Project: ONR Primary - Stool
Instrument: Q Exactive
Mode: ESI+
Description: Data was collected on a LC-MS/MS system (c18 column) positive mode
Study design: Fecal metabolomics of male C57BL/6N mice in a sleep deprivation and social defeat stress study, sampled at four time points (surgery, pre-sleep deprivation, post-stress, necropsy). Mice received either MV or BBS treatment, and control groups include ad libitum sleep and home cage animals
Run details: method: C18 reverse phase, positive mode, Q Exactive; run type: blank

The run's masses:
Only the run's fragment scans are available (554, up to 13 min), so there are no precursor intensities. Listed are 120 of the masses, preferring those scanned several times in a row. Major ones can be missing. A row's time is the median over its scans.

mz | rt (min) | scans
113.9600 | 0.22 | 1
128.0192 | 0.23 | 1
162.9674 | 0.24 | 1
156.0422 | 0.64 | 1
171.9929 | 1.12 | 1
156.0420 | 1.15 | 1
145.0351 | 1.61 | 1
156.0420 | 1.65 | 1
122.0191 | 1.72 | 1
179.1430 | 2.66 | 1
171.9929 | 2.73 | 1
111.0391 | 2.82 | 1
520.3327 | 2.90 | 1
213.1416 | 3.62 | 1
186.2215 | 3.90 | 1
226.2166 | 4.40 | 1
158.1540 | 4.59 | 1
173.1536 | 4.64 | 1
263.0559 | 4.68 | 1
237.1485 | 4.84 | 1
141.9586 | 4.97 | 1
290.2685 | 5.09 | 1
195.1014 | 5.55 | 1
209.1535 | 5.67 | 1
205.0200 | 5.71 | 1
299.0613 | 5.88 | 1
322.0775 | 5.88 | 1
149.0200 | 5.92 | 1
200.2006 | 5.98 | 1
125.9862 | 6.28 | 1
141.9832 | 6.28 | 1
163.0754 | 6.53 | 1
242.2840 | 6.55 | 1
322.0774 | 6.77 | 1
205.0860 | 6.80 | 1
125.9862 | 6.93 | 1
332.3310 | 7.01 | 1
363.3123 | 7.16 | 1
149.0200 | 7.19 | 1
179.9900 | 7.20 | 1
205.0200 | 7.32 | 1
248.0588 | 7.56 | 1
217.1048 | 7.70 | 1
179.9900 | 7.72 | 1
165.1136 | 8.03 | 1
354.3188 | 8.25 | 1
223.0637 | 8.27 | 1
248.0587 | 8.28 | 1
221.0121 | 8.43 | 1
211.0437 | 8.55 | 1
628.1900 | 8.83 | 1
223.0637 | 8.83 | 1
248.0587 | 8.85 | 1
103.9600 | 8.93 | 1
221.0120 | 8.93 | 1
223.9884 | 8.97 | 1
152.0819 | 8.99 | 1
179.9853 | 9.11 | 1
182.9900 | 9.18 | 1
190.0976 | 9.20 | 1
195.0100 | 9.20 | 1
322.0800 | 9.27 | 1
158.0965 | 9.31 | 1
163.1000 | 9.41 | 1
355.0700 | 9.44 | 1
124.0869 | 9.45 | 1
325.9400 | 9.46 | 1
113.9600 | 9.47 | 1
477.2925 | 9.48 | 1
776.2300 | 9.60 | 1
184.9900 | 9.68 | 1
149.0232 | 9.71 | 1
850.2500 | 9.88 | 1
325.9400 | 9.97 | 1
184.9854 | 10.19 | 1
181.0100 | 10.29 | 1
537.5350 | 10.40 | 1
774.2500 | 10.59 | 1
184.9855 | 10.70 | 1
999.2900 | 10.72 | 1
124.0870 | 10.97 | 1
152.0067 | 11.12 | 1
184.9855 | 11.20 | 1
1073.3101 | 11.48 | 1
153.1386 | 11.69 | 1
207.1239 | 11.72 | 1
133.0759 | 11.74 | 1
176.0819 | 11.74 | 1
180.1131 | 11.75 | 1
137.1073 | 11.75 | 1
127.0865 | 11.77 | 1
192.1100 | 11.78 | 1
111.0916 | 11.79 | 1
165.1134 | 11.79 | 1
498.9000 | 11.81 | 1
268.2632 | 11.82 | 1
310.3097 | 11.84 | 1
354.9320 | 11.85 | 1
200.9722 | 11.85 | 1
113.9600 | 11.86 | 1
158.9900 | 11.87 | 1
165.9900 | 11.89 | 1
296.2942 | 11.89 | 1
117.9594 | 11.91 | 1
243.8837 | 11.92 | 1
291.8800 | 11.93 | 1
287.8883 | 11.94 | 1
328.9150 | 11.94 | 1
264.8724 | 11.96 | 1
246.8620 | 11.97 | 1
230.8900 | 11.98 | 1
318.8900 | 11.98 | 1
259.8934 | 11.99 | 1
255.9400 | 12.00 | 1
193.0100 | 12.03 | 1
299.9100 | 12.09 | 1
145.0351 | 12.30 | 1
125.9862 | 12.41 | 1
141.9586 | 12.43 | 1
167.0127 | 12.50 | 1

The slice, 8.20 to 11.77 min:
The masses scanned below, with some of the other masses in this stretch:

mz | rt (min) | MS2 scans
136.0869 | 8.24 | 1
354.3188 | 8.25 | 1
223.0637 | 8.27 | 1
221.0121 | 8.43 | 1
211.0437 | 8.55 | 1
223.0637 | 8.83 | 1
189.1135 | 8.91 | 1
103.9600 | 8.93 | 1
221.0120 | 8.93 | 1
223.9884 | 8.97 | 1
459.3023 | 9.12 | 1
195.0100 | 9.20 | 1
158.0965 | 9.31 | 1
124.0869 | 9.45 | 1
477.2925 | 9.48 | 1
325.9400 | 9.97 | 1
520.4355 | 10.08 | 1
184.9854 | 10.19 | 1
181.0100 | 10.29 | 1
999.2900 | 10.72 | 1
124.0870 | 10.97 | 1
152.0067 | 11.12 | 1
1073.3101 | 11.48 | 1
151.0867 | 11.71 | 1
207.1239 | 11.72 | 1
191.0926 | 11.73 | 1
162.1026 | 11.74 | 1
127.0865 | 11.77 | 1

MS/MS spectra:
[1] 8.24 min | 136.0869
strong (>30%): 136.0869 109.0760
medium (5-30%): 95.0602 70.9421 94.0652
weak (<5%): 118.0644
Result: Composition C7H10N3+; not identified further. Estimated probability 0.99.
Peak formulas, by exact mass: 136.0869 = C7H10N3+ (precursor); 109.0760 = C6H9N2+ (loss of HCN); 95.0602 = C5H7N2+ (loss of C2H3N); 94.0652 = C6H8N+ (loss of CH2N2)

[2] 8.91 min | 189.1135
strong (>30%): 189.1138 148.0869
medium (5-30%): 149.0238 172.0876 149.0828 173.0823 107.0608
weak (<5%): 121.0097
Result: Composition C10H13N4+; not identified further. Estimated probability 0.92.
Peak formulas, by exact mass: 189.1138 = C10H13N4+ (precursor); 173.0823 = C9H9N4+ (loss of CH4); 172.0876 = C10H10N3+ (loss of NH3); 149.0828 = C7H9N4+ (loss of C3H4); 148.0869 = C8H10N3+ (loss of C2H3N); 107.0608 = C6H7N2+ (loss of C4H6N2)

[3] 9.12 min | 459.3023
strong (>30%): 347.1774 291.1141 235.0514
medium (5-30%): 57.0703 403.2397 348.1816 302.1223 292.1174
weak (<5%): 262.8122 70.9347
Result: Ion C28H44O3P+, likely [M+H]+ of C28H43O3P; structure open. Estimated probability 0.90. Likely class: Benzene and substituted derivatives.
Peak formulas, by exact mass: 403.2397 = C24H36O3P+ (loss of C4H8); 347.1774 = C20H28O3P+; 291.1141 = C16H20O3P+; 235.0514 = C12H12O3P+; 57.0703 = C4H9+
Candidates for C28H43O3P [M+H]+, with the chance of each: bis(2,4-ditert-butylphenyl) hydrogen phosphite, CC(C)(C)c1ccc(OP(O)Oc2ccc(C(C)(C)C)cc2C(C)(C)C)c(C(C)(C)C)c1, p=0.49; bis(3,5-ditert-butylphenyl) hydrogen phosphite, CC(C)(C)c1cc(OP(O)Oc2cc(C(C)(C)C)cc(C(C)(C)C)c2)cc(C(C)(C)C)c1, p=0.03; bis(3,4-ditert-butylphenyl) hydrogen phosphite, CC(C)(C)c1ccc(OP(O)Oc2ccc(C(C)(C)C)c(C(C)(C)C)c2)cc1C(C)(C)C, p=0.03; other, p=0.45

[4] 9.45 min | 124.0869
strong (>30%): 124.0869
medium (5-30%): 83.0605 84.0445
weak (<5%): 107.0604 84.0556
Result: Composition C6H10N3+; not identified further. Estimated probability 1.00. Likely class: Diazines.
Peak formulas, by exact mass: 124.0869 = C6H10N3+ (precursor); 107.0604 = C6H7N2+ (loss of NH3); 84.0556 = C3H6N3+ (loss of C3H4); 83.0605 = C4H7N2+ (loss of C2H3N)

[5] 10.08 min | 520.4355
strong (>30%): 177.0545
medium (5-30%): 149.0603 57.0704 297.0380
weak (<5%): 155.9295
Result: Ion C32H58NO4+, likely [M+NH4]+ of C32H54O4; structure open. Estimated probability 0.99.
Peak formulas, by exact mass: 177.0545 = C10H9O3+; 149.0603 = C9H9O2+; 57.0704 = C4H9+

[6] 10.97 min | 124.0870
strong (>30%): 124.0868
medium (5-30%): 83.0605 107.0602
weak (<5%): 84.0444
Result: Composition C6H10N3+; not identified further. Estimated probability 1.00. Likely class: Diazines.
Peak formulas, by exact mass: 124.0868 = C6H10N3+ (precursor); 107.0602 = C6H7N2+ (loss of NH3); 83.0605 = C4H7N2+ (loss of C2H3N)

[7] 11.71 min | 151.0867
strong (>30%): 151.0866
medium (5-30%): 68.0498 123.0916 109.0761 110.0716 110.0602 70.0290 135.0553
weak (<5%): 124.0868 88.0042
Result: Composition C8H11N2O+; not identified further. Estimated probability 0.97.
Peak formulas, by exact mass: 151.0866 = C8H11N2O+ (precursor); 135.0553 = C7H7N2O+ (loss of CH4); 123.0916 = C7H11N2+ (loss of CO); 110.0602 = C6H8NO+ (loss of C2H3N); 109.0761 = C6H9N2+ (loss of C2H2O); 70.0290 = C3H4NO+ (loss of C5H7N); 68.0498 = C4H6N+ (loss of C4H5NO)

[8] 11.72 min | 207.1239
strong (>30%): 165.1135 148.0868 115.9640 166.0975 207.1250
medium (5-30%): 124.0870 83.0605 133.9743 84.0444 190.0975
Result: Composition C10H15N4O+; not identified further. Estimated probability 0.95.
Peak formulas, by exact mass: 207.1250 = C10H15N4O+ (precursor); 190.0975 = C10H12N3O+ (loss of NH3); 166.0975 = C8H12N3O+ (loss of C2H3N); 165.1135 = C8H13N4+ (loss of C2H2O); 148.0868 = C8H10N3+ (loss of C2H5NO); 124.0870 = C6H10N3+ (loss of C4H5NO); 84.0444 = C4H6NO+; 83.0605 = C4H7N2+

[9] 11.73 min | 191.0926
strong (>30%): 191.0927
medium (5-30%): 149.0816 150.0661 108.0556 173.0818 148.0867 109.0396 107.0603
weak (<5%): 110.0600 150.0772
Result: Composition C9H11N4O+; not identified further. Estimated probability 1.00.
Peak formulas, by exact mass: 191.0927 = C9H11N4O+ (precursor); 173.0818 = C9H9N4+ (loss of H2O); 150.0661 = C7H8N3O+ (loss of C2H3N); 149.0816 = C7H9N4+ (loss of C2H2O); 148.0867 = C8H10N3+ (loss of HNCO); 110.0600 = C6H8NO+ (loss of C3H3N3); 109.0396 = C5H5N2O+ (loss of C4H6N2); 108.0556 = C5H6N3+ (loss of C4H5NO); 107.0603 = C6H7N2+ (loss of C3H4N2O)

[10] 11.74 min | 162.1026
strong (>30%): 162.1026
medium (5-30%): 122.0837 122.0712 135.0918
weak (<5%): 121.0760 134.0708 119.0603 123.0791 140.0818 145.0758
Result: Composition C9H12N3+; not identified further. Estimated probability 1.00.
Peak formulas, by exact mass: 162.1026 = C9H12N3+ (precursor); 145.0758 = C9H9N2+ (loss of NH3); 135.0918 = C8H11N2+ (loss of HCN); 134.0708 = C7H8N3+ (loss of C2H4); 122.0837 = C7H10N2+•; 122.0712 = C6H8N3+ (loss of C3H4); 121.0760 = C7H9N2+ (loss of C2H3N); 119.0603 = C7H7N2+ (loss of C2H5N)

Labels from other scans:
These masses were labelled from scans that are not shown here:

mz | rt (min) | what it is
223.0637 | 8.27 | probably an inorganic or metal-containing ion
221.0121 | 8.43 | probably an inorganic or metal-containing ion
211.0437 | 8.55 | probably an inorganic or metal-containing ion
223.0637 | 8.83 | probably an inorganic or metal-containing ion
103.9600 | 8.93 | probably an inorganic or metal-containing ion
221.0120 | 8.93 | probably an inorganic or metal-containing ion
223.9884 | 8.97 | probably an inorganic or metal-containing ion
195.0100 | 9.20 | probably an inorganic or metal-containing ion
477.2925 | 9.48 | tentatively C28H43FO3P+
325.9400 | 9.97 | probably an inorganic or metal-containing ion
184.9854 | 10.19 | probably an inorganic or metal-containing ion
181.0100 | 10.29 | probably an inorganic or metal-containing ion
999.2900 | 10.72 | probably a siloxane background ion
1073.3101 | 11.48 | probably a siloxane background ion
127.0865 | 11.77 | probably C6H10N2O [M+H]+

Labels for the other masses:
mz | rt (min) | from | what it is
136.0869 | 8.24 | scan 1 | C7H10N3+
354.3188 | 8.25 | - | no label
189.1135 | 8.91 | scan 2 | C10H13N4+
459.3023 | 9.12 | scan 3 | probably C28H43O3P [M+H]+
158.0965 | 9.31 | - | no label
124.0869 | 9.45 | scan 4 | C6H10N3+
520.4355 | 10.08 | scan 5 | probably C32H54O4 [M+NH4]+
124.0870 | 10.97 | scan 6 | C6H10N3+
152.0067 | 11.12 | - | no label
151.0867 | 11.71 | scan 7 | C8H11N2O+
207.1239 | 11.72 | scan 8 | C10H15N4O+
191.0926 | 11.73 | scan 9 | C9H11N4O+
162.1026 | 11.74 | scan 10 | C9H12N3+